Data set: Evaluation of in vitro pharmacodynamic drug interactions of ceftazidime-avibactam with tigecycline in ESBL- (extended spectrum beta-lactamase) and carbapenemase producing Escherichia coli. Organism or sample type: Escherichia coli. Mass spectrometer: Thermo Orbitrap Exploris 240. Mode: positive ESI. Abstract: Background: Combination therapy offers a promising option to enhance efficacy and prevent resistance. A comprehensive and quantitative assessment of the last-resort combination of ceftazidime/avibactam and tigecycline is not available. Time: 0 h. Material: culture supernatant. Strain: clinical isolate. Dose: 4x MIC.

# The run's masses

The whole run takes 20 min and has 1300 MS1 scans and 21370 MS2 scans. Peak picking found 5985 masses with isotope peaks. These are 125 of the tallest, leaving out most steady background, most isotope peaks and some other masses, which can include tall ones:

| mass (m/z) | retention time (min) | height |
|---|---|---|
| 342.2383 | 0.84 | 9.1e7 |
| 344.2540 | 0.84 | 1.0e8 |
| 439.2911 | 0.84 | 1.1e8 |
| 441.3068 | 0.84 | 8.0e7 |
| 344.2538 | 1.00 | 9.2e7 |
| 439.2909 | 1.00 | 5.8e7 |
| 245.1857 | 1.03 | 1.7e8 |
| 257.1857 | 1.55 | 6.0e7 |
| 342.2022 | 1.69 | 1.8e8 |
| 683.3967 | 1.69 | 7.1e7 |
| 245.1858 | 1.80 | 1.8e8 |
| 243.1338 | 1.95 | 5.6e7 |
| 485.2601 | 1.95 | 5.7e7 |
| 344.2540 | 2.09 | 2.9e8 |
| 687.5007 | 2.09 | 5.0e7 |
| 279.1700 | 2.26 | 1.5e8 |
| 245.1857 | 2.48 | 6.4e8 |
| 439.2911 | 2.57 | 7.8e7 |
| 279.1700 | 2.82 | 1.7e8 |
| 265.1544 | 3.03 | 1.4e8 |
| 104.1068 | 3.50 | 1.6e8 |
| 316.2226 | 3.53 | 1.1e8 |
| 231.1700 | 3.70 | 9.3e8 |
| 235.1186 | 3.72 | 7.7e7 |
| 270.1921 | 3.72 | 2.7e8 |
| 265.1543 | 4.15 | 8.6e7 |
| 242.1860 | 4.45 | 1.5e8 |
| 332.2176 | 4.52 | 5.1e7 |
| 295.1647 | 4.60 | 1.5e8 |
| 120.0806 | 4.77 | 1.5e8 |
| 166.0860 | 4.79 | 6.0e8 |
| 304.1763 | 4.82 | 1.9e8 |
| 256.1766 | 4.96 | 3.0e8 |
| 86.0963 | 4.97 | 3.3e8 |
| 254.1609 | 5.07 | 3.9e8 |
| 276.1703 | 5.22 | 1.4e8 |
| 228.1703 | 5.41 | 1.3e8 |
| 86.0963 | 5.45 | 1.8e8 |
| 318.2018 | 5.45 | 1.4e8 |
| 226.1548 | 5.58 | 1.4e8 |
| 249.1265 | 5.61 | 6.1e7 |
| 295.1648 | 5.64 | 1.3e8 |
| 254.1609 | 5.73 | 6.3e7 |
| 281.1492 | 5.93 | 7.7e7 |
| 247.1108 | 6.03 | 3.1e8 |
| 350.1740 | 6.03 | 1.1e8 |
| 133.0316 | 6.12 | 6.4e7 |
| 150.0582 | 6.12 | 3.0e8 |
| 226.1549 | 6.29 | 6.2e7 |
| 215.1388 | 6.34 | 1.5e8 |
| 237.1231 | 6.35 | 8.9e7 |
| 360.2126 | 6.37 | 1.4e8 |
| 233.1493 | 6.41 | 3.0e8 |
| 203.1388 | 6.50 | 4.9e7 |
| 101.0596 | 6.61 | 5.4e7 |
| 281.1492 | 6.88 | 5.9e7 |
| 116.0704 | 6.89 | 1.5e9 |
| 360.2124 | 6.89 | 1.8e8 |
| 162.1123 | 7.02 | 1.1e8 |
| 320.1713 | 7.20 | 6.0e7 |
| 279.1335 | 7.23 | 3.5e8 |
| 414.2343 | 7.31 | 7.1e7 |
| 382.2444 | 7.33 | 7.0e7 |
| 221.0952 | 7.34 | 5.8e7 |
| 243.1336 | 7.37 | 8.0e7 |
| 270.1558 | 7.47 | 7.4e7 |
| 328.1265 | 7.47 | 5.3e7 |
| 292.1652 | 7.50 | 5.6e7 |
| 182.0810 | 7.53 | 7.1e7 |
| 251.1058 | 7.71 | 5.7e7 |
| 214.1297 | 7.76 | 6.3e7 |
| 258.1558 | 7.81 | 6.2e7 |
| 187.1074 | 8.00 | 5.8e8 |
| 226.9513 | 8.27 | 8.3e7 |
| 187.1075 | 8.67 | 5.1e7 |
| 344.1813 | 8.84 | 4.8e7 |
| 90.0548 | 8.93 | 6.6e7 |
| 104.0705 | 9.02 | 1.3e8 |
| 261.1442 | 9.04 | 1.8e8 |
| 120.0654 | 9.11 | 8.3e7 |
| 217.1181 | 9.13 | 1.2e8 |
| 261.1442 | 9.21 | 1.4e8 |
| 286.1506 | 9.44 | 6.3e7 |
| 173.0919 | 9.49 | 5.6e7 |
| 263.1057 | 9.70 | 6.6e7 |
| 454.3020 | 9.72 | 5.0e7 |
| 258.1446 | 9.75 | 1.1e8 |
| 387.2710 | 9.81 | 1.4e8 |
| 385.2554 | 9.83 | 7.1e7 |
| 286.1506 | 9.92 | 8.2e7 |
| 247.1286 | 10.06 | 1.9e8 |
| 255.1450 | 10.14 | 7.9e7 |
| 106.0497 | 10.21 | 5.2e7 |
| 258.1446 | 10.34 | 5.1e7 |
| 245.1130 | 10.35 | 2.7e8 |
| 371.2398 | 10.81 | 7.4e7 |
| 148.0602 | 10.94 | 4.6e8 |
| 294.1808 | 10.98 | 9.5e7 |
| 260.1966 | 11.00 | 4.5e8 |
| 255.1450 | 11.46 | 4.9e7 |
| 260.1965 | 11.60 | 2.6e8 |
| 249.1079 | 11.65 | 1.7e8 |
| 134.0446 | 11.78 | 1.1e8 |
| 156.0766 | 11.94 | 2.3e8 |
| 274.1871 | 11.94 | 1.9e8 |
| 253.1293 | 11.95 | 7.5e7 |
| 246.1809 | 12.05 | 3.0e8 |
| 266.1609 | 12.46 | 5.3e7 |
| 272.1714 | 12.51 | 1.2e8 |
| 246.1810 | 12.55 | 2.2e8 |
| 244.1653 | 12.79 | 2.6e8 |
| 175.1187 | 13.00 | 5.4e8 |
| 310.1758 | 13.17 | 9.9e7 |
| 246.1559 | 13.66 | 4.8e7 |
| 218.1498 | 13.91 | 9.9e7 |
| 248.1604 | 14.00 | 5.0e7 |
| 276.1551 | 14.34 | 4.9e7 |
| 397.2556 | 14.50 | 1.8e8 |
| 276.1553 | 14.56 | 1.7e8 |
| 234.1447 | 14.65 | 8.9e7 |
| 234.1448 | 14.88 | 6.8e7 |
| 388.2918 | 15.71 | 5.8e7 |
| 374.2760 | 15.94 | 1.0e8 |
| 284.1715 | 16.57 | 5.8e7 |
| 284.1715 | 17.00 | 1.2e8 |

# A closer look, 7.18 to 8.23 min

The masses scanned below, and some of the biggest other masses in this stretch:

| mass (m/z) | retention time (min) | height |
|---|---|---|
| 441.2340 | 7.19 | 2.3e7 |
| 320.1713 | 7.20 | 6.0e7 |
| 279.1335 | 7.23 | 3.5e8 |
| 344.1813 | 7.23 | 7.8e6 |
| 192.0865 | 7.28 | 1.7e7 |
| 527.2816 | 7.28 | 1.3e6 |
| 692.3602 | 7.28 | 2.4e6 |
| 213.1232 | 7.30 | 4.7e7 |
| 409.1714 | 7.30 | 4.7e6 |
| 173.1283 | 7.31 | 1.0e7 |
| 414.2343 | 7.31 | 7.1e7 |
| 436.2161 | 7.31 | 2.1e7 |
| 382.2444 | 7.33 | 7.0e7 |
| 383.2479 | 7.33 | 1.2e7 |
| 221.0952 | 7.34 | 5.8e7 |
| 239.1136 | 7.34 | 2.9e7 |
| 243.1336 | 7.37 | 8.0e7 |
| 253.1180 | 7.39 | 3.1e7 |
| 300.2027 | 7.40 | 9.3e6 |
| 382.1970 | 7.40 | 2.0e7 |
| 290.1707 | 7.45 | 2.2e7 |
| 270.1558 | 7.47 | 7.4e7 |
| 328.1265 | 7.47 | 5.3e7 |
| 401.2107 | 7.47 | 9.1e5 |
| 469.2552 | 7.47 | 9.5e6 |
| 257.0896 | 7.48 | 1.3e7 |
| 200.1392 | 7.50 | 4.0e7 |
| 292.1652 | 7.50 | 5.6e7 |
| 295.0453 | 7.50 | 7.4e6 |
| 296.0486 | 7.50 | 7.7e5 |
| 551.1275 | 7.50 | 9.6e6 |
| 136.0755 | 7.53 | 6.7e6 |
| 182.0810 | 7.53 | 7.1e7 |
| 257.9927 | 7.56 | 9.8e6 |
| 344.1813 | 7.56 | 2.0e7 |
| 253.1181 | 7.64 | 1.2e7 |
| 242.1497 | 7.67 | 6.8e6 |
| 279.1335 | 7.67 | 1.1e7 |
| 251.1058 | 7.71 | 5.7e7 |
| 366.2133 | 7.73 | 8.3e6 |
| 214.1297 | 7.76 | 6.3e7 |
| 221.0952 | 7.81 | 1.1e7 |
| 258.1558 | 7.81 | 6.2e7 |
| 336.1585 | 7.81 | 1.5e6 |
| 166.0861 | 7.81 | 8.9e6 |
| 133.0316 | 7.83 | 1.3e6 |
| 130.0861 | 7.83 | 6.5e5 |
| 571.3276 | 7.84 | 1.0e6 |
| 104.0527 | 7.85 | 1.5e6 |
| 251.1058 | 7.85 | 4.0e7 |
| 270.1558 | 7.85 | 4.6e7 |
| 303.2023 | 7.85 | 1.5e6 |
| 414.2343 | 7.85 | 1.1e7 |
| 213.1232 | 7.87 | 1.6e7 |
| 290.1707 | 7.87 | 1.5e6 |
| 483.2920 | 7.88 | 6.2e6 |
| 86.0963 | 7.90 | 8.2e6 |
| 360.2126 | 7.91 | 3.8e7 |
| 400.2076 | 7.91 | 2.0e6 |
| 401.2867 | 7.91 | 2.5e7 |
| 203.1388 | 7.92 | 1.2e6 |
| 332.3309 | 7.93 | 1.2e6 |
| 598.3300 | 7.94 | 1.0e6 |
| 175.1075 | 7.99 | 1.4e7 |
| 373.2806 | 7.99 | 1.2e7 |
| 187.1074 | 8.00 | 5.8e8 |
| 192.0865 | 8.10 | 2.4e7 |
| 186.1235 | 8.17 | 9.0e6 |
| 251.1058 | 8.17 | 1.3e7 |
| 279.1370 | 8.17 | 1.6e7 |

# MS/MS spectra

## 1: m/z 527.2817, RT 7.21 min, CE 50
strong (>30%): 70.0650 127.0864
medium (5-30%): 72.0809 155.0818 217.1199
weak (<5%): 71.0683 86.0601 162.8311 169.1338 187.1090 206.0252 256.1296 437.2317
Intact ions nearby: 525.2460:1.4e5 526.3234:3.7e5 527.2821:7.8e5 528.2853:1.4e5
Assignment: Tentative composition C23H39N6O8+. Class: Polypeptides.
Assigned peaks: 217.1199 C10H13N6+; 155.0818 C7H11N2O2+; 127.0864 C6H11N2O+; 72.0809 C4H10N+; 70.0650 C4H8N+

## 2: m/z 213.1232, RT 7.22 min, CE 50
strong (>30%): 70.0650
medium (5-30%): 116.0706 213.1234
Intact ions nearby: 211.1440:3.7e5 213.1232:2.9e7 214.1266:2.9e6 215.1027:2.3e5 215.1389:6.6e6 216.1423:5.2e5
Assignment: [M+H]+ of C10H16N2O3; a weak lead is Pro-Pro, O=C(O)C1CCCN1C(=O)C1CCCN1 or something close to it. Class: Carboxylic acids and derivatives.
Assigned peaks: 213.1234 C10H17N2O3+ precursor; 116.0706 C5H10NO2+; 70.0650 C4H8N+

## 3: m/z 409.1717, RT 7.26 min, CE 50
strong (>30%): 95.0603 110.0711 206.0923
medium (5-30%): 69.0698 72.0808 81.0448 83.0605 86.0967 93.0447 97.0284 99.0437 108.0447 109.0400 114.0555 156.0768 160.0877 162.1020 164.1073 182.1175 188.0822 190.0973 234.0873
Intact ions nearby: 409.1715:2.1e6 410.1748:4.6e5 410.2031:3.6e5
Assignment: Precursor loses C8H13NO5 to 206.0923. Fragments with one fitting formula: 164.1073 C10H14NO+, 162.1020 C9H12N3+, 156.0768 C6H10N3O2+, 110.0711 C5H8N3+, 109.0400 C5H5N2O+, 108.0447 C6H6NO+, 99.0437 C5H7O2+, 97.0284 C5H5O2+, 95.0603 C5H7N2+, 93.0447 C5H5N2+, 86.0967 C5H12N+, 83.0605 C4H7N2+, 81.0448 C4H5N2+, 72.0808 C4H10N+, 69.0698 C5H9+. Formula candidates: C18H25N4O7+, score 0.42. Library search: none.

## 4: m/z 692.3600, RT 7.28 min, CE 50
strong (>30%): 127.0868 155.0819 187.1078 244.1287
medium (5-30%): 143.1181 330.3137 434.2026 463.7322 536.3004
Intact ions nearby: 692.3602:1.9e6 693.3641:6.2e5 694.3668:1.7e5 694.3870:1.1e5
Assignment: [2M+NH4]+ of C16H23N3O5; a weak lead is Gly-Val-Tyr, CC(C)C(NC(=O)CN)C(=O)NC(Cc1ccc(O)cc1)C(=O)O or something close to it. This ion alone may not settle the call.
Assigned peaks: 536.3004 C30H40N4O5+•; 244.1287 C10H18N3O4+; 187.1078 C8H15N2O3+; 155.0819 C7H11N2O2+; 143.1181 C7H15N2O+; 127.0868 C6H11N2O+

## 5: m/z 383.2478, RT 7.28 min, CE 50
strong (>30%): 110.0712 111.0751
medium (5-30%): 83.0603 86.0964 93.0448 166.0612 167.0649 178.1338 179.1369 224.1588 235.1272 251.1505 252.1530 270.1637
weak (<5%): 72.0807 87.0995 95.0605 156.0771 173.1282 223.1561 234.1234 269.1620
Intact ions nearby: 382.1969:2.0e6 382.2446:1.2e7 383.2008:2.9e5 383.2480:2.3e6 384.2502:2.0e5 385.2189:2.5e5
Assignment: [M+H]+ of C18H31N5O4; a weak lead is CCC(C)C(N)C(=O)NC(Cc1cnc[nH]1)C(=O)NC(CC(C)C)C(=O)O or something close to it. Class: Polypeptides. The selected precursor is its M+1 isotope peak.

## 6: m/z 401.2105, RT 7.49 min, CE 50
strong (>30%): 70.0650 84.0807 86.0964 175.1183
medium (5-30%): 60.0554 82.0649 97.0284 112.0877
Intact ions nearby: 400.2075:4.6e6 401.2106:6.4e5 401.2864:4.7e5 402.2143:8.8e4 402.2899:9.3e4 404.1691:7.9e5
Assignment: Fragments with one fitting formula: 97.0284 C5H5O2+, 86.0964 C5H12N+, 84.0807 C5H10N+, 82.0649 C5H8N+, 70.0650 C4H8N+. No confident formula. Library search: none.

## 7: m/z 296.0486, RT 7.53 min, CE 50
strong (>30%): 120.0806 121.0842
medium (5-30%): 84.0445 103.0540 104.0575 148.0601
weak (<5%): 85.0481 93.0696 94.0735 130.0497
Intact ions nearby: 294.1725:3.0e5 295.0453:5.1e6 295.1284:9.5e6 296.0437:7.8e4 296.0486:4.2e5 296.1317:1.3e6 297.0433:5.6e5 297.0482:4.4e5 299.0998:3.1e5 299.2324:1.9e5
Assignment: Fragments with one fitting formula: 148.0601 C5H10NO4+, 103.0540 C8H7+, 84.0445 C4H6NO+. No confident formula. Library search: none. The spectrum may be mixed.

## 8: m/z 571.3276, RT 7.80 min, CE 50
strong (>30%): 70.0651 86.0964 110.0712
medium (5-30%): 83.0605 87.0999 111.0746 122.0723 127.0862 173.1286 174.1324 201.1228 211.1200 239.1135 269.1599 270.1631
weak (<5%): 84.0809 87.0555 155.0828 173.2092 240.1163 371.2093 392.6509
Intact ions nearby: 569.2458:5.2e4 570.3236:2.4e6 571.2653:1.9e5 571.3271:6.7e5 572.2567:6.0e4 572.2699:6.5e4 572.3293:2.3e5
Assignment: Likely formula C25H43N7O8 ([M+H]+, ion C25H44N7O8+). Class: Carboxylic acids and derivatives. The selected precursor is its M+1 isotope peak.

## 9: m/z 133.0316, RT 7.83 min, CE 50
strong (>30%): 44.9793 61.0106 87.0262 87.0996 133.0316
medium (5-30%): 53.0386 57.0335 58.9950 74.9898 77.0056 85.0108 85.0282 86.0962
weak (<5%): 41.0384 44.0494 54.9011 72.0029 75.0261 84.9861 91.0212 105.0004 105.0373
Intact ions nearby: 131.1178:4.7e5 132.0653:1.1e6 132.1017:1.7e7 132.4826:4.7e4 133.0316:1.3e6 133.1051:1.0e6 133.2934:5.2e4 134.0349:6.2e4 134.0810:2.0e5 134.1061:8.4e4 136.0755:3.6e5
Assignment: The ion is C5H9O2S+. May be an in-source fragment.
Assigned peaks: 133.0316 C5H9O2S+ precursor; 105.0373 C4H9OS+; 105.0004 C3H5O2S+; 91.0212 C3H7OS+; 87.0262 C4H7S+; 85.0282 C4H5O2+; 85.0108 C4H5S+; 77.0056 C2H5OS+; 74.9898 C2H3OS+; 61.0106 C2H5S+; 58.9950 C2H3S+; 57.0335 C3H5O+; 53.0386 C4H5+; 44.9793 CHS+

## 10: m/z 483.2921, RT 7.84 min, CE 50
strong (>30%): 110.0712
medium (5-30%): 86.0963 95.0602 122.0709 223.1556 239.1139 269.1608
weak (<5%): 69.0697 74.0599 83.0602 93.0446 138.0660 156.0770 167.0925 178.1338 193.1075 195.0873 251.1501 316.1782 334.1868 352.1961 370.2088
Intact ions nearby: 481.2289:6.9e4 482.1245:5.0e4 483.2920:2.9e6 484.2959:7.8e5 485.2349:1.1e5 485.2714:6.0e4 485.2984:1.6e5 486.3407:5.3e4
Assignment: Likely formula C22H38N6O6 ([M+H]+, ion C22H39N6O6+). Class: Polypeptides.
Assigned peaks: 269.1608 C12H21N4O3+; 239.1139 C10H15N4O3+; 223.1556 C11H19N4O+; 167.0925 C7H11N4O+; 156.0770 C6H10N3O2+; 122.0709 C6H8N3+; 110.0712 C5H8N3+; 95.0602 C5H7N2+; 86.0963 C5H12N+; 83.0602 C4H7N2+

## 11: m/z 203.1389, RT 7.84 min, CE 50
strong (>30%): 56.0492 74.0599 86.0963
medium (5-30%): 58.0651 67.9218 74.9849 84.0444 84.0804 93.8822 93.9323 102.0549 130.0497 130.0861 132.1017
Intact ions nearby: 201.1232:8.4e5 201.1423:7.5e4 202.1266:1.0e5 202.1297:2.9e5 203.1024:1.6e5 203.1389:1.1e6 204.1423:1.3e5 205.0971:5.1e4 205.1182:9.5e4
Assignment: The ion is C9H19N2O3+. Class: Carboxylic acids and derivatives.
Assigned peaks: 132.1017 C6H14NO2+; 130.0861 C6H12NO2+; 130.0497 C5H8NO3+; 102.0549 C4H8NO2+; 86.0963 C5H12N+; 84.0804 C5H10N+; 84.0444 C4H6NO+; 74.0599 C3H8NO+; 58.0651 C3H8N+; 56.0492 C3H6N+

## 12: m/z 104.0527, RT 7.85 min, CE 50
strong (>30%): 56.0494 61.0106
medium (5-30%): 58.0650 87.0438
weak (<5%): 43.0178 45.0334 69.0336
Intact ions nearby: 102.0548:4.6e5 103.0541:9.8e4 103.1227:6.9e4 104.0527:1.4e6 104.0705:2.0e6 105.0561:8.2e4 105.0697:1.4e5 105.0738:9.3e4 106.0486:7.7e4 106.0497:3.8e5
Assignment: The ion is C4H10NS+. May be an in-source fragment.
Assigned peaks: 61.0106 C2H5S+; 58.0650 C3H8N+; 56.0494 C3H6N+

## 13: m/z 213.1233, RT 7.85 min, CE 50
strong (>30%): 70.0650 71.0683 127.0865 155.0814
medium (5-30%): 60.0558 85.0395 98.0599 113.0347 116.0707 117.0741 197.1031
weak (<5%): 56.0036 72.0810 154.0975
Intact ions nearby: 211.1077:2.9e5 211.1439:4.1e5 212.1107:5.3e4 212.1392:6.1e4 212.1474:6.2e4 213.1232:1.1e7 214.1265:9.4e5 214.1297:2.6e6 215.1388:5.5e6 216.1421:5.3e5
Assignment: The ion is C10H17N2O3+.
Assigned peaks: 155.0814 C7H11N2O2+; 127.0865 C6H11N2O+; 116.0707 C5H10NO2+; 113.0347 C4H5N2O2+; 98.0599 C5H8NO+; 85.0395 C3H5N2O+; 70.0650 C4H8N+

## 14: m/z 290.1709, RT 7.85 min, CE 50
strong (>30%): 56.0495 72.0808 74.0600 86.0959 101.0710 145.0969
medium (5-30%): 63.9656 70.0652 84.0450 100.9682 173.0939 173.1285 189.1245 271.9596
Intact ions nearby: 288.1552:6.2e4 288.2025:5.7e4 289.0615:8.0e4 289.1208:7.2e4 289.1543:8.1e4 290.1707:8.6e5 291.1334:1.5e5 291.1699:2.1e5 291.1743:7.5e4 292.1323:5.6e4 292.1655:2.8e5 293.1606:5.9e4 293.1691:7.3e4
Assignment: Likely formula C12H23N3O5 ([M+H]+, ion C12H24N3O5+). Class: Carboxylic acids and derivatives.
Structure candidates for C12H23N3O5 [M+H]+, most likely first: Thr-Ala-Val, CC(NC(=O)C(N)C(C)O)C(=O)NC(C(=O)O)C(C)C: 45%; Ala-Thr-Val, CC(N)C(=O)NC(C(=O)NC(C(=O)O)C(C)C)C(C)O: 6%; Thr-Val-Ala, CC(NC(=O)C(NC(=O)C(N)C(C)O)C(C)C)C(=O)O: 4%; other: 45%
Assigned peaks: 173.1285 C8H17N2O2+; 173.0939 C10H11N3+•; 145.0969 C6H13N2O2+; 101.0710 C4H9N2O+; 86.0959 C5H12N+; 84.0450 C4H6NO+; 74.0600 C3H8NO+; 72.0808 C4H10N+; 70.0652 C4H8N+; 56.0495 C3H6N+

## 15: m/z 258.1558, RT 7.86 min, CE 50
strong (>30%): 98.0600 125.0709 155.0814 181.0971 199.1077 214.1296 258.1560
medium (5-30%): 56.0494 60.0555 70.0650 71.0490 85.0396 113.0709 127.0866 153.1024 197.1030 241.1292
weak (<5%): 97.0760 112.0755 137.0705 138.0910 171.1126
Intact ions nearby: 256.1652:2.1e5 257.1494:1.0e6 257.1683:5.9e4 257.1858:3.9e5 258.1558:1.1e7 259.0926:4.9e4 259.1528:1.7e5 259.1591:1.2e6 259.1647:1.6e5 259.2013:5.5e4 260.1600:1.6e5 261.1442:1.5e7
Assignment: Likely formula C10H19N5O3 ([M+H]+, ion C10H20N5O3+).
Structure candidates for C10H19N5O3 [M+H]+, most likely first: CC(O)C1NC(=O)C(CCCNC(=N)N)NC1=O (in silico): 22%; other: 78%
Assigned peaks: 258.1560 C10H20N5O3+ precursor; 241.1292 C10H17N4O3+; 214.1296 C8H16N5O2+; 199.1077 C9H15N2O3+; 197.1030 C8H13N4O2+; 181.0971 C9H13N2O2+; 155.0814 C7H11N2O2+; 153.1024 C8H13N2O+; 138.0910 C8H12NO+; 127.0866 C6H11N2O+; 125.0709 C6H9N2O+; 113.0709 C5H9N2O+; 112.0755 C6H10NO+; 98.0600 C5H8NO+; 85.0396 C3H5N2O+; 71.0490 C4H7O+; 70.0650 C4H8N+; 56.0494 C3H6N+

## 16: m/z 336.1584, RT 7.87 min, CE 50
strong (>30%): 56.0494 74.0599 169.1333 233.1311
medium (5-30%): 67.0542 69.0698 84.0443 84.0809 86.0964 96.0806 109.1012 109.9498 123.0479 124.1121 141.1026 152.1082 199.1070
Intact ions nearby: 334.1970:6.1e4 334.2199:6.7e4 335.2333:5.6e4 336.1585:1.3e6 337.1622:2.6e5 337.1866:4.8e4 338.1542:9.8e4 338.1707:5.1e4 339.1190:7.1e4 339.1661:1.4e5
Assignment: Likely formula C13H25N3O5S ([M+H]+, ion C13H26N3O5S+). Class: Polypeptides.
Assigned peaks: 233.1311 C10H21N2O2S+; 199.1070 C9H15N2O3+; 169.1333 C9H17N2O+; 141.1026 C7H13N2O+; 124.1121 C8H14N+; 123.0479 C4H11O2S+; 109.1012 C8H13+; 96.0806 C6H10N+; 86.0964 C5H12N+; 84.0809 C5H10N+; 84.0443 C4H6NO+; 74.0599 C3H8NO+; 69.0698 C5H9+; 67.0542 C5H7+; 56.0494 C3H6N+

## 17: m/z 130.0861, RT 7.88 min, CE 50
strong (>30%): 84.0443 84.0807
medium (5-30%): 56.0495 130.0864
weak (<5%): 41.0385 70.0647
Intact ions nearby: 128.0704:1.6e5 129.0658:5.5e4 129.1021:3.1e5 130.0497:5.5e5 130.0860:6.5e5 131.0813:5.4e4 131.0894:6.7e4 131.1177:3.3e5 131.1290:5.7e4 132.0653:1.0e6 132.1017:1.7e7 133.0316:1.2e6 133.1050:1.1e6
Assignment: The ion is C6H12NO2+.
Assigned peaks: 130.0864 C6H12NO2+ precursor; 84.0807 C5H10N+; 84.0443 C4H6NO+; 56.0495 C3H6N+

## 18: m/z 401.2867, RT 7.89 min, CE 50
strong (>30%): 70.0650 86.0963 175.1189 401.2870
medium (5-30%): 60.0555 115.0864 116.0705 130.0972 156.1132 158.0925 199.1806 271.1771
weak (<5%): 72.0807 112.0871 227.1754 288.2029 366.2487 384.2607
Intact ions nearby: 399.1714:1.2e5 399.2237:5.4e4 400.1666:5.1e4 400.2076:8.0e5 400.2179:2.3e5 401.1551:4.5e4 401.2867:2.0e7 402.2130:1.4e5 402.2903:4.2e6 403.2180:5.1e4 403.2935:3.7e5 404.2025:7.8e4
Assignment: [M+H]+ of C18H36N6O4: isoleucylleucylarginine, CCC(C)C(N)C(=O)NC(CC(C)C)C(=O)NC(CCCN=C(N)N)C(=O)O, or an isomer much like it. Class: Polypeptides.
Assigned peaks: 401.2870 C18H37N6O4+ precursor; 288.2029 C12H26N5O3+; 271.1771 C12H23N4O3+; 227.1754 C12H23N2O2+; 199.1806 C11H23N2O+; 175.1189 C6H15N4O2+; 158.0925 C6H12N3O2+; 156.1132 C7H14N3O+; 130.0972 C5H12N3O+; 116.0705 C5H10NO2+; 115.0864 C5H11N2O+; 112.0871 C5H10N3+; 86.0963 C5H12N+; 70.0650 C4H8N+

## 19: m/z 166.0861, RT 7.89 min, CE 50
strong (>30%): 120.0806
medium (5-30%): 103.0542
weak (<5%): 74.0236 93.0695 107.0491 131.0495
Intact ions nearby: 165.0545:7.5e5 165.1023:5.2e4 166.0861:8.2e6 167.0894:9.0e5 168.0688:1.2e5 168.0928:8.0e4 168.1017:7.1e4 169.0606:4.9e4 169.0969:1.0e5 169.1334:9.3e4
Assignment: [M+H]+, C9H11NO2, NC(Cc1ccccc1)C(=O)O, Phenylalanine [level 2]. Compound class: Organic acids and derivatives > Carboxylic acids and derivatives.
Assigned peaks: 131.0495 C9H7O+; 120.0806 C8H10N+; 107.0491 C7H7O+; 103.0542 C8H7+; 93.0695 C7H9+

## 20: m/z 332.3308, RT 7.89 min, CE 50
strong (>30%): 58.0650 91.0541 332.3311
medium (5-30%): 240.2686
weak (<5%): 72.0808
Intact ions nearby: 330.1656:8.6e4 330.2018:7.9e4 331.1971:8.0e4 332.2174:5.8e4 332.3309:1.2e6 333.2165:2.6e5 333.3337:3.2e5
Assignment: The ion is C23H42N+. Class: Benzene and substituted derivatives.
Assigned peaks: 332.3311 C23H42N+ precursor; 240.2686 C16H34N+; 91.0541 C7H7+; 58.0650 C3H8N+

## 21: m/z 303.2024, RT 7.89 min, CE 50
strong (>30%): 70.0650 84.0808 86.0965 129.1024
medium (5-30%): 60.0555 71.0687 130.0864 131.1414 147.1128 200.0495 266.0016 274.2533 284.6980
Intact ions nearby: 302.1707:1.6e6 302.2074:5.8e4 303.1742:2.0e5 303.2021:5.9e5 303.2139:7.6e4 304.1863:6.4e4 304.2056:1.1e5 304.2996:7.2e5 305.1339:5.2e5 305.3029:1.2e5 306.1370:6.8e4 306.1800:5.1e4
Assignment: Likely formula C13H26N4O4 ([M+H]+, ion C13H27N4O4+).
Structure candidates for C13H26N4O4 [M+H]+, most likely first: CCC(C)C(NC(N)=O)C(=O)NC(CCCCN)C(=O)O (in silico): 17%; other: 83%
Assigned peaks: 147.1128 C6H15N2O2+; 130.0864 C6H12NO2+; 129.1024 C6H13N2O+; 86.0965 C5H12N+; 84.0808 C5H10N+; 70.0650 C4H8N+

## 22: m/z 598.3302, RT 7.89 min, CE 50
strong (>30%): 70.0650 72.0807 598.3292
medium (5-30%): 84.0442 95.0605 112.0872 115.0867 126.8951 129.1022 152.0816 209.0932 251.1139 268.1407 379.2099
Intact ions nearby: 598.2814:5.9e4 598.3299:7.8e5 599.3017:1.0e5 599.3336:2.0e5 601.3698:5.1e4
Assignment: Likely formula C25H43N9O8 ([M+H]+, ion C25H44N9O8+). Class: Polypeptides.
Structure candidates for C25H43N9O8 [M+H]+, most likely first: CC(C)C(NC(=O)CNC(=O)C(CCCNC(=N)N)NC(=O)C1CCC(=O)N1)C(=O)NC(C(=O)NCC(=O)O)C(C)C (in silico): 22%; other: 78%
Assigned peaks: 598.3292 C25H44N9O8+ precursor; 379.2099 C19H29N3O5+•; 268.1407 C11H18N5O3+; 251.1139 C11H15N4O3+; 152.0816 C7H10N3O+; 129.1022 C6H13N2O+; 115.0867 C5H11N2O+; 112.0872 C5H10N3+; 95.0605 C5H7N2+; 84.0442 C4H6NO+; 72.0807 C4H10N+; 70.0650 C4H8N+

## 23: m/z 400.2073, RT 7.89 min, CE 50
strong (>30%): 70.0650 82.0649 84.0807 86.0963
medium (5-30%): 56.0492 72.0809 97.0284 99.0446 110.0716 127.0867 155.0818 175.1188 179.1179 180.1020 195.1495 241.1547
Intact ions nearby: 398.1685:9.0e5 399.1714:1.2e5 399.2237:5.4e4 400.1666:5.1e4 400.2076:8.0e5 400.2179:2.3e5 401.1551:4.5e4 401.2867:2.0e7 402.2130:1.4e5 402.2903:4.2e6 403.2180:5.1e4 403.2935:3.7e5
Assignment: The ion is C18H30N3O7+. This ion alone may not settle the call.
Assigned peaks: 241.1547 C12H21N2O3+; 195.1495 C11H19N2O+; 180.1020 C10H14NO2+; 179.1179 C10H15N2O+; 155.0818 C7H11N2O2+; 127.0867 C6H11N2O+; 110.0716 C5H8N3+; 99.0446 C5H7O2+; 97.0284 C5H5O2+; 86.0963 C5H12N+; 84.0807 C5H10N+; 82.0649 C5H8N+; 72.0809 C4H10N+; 70.0650 C4H8N+; 56.0492 C3H6N+

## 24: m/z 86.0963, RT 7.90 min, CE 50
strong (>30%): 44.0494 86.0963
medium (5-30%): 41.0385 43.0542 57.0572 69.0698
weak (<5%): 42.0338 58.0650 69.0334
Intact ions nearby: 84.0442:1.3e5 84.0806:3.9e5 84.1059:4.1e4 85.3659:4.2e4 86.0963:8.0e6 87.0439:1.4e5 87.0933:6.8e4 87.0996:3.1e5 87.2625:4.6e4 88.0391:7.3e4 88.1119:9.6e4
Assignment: The ion is C5H12N+.
Assigned peaks: 86.0963 C5H12N+ precursor; 69.0698 C5H9+; 44.0494 C2H6N+; 43.0542 C3H7+; 42.0338 C2H4N+; 41.0385 C3H5+

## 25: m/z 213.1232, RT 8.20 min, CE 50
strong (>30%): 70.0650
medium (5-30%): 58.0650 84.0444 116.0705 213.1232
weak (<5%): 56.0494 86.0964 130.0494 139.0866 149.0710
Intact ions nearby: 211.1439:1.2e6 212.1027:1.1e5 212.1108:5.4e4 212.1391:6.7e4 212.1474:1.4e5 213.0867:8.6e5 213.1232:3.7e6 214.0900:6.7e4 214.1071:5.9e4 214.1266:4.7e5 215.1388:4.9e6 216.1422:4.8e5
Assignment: [M+H]+ of C10H16N2O3; a weak lead is Pro-Pro, O=C(O)C1CCCN1C(=O)C1CCCN1 or something close to it. Class: Carboxylic acids and derivatives.
Assigned peaks: 213.1232 C10H17N2O3+ precursor; 139.0866 C7H11N2O+; 116.0705 C5H10NO2+; 84.0444 C4H6NO+; 70.0650 C4H8N+; 58.0650 C3H8N+

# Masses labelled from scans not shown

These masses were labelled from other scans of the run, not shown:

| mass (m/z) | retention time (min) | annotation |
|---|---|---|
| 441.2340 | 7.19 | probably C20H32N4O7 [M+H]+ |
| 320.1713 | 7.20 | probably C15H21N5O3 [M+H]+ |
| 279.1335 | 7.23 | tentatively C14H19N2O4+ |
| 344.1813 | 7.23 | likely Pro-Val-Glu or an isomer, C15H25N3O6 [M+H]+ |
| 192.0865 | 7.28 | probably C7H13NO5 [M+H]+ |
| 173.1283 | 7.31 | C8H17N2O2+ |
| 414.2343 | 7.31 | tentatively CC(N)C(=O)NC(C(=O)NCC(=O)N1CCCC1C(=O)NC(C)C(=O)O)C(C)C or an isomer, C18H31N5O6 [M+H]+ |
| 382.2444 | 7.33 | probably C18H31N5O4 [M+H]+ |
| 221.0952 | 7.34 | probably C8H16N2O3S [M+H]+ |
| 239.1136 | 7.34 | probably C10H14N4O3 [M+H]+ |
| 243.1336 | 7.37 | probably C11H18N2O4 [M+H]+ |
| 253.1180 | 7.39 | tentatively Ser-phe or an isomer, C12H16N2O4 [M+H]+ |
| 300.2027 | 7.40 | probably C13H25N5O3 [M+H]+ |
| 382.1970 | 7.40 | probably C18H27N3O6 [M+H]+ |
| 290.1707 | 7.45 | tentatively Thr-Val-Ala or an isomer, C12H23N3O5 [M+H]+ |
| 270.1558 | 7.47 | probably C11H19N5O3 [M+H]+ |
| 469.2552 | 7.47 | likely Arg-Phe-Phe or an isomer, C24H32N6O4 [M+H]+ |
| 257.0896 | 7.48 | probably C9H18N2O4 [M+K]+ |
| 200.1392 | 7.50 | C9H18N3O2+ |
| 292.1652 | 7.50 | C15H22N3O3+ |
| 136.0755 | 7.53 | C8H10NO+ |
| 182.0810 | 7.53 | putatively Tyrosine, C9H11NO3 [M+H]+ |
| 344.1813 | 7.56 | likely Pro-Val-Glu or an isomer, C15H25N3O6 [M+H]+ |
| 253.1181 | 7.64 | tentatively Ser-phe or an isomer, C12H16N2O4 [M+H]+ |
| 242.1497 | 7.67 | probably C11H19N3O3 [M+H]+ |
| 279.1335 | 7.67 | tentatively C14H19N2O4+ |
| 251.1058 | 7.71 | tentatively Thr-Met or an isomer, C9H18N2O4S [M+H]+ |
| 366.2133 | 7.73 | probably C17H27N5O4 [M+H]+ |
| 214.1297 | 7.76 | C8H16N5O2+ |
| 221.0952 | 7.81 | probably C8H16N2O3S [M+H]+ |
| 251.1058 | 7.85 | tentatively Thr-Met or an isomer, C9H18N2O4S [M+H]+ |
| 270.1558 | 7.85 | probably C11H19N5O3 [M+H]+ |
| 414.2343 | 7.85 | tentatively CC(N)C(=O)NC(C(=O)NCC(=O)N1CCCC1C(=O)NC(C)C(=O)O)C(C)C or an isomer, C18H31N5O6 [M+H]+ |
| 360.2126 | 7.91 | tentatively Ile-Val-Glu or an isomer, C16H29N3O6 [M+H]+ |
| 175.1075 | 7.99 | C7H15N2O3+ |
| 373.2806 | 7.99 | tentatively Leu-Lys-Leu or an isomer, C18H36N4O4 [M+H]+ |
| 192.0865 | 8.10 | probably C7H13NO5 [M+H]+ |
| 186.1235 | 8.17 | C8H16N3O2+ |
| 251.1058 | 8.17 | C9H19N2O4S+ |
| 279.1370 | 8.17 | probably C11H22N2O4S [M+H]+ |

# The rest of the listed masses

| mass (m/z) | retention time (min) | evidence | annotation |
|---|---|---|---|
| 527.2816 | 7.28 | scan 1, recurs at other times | tentatively C23H39N6O8+ (perhaps background, or a peak's tail) |
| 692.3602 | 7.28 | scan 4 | tentatively Gly-Val-Tyr or an isomer, C16H23N3O5 [2M+NH4]+ |
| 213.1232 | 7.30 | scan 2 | tentatively Pro-Pro or an isomer, C10H16N2O3 [M+H]+ |
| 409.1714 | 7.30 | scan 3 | unknown |
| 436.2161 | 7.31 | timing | probably [M+Na]+ of the molecule that gives 414.2343 (C18H31N5O6) |
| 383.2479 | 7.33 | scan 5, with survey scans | probably an isotope peak of 382.2444 |
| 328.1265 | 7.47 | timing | probably [M+K]+ of the molecule that gives 290.1707 (tentatively Thr-Val-Ala or an isomer) |
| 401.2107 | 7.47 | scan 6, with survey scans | probably an isotope peak of 400.2075 |
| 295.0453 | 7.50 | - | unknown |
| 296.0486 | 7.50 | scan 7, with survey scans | probably an isotope peak of 295.0453 |
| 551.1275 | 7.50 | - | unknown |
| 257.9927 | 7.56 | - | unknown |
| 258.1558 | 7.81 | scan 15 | probably C10H19N5O3 [M+H]+ |
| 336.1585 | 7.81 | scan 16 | probably C13H25N3O5S [M+H]+ |
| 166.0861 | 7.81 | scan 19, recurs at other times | putatively Phenylalanine, C9H11NO2 [M+H]+ (perhaps background, or a peak's tail) |
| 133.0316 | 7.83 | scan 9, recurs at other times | C5H9O2S+ (perhaps background, or a peak's tail) |
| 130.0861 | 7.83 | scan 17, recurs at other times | C6H12NO2+ (perhaps background, or a peak's tail) |
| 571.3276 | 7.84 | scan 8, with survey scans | probably an isotope peak of 570.3237 |
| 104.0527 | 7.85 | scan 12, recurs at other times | C4H10NS+ (perhaps background, or a peak's tail) |
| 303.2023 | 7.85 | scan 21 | probably C13H26N4O4 [M+H]+ |
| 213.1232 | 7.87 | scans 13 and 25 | tentatively Pro-Pro or an isomer, C10H16N2O3 [M+H]+ |
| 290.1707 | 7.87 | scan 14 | probably C12H23N3O5 [M+H]+ |
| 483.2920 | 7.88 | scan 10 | probably C22H38N6O6 [M+H]+ |
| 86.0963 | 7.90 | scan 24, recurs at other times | C5H12N+ (perhaps background, or a peak's tail) |
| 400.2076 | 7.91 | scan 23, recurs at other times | probably C18H30N3O7+ (perhaps background, or a peak's tail) |
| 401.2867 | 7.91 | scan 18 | isoleucylleucylarginine or an isomer, C18H36N6O4 [M+H]+ |
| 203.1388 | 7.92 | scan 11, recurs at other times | C9H19N2O3+ (perhaps background, or a peak's tail) |
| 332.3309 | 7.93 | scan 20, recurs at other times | C23H42N+ (perhaps background, or a peak's tail) |
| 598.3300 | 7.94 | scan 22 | probably C25H43N9O8 [M+H]+ |
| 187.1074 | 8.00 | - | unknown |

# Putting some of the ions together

- At 7.31 min, 2 masses probably come from one molecule, tentatively CC(N)C(=O)NC(C(=O)NCC(=O)N1CCCC1C(=O)NC(C)C(=O)O)C(C)C or an isomer (C18H31N5O6): 414.2343 [M+H]+ and 436.2161 [M+Na]+.
- At 7.45 min, 2 masses probably come from one molecule, tentatively Thr-Val-Ala or an isomer (C12H23N3O5): 290.1707 [M+H]+ and 328.1265 [M+K]+.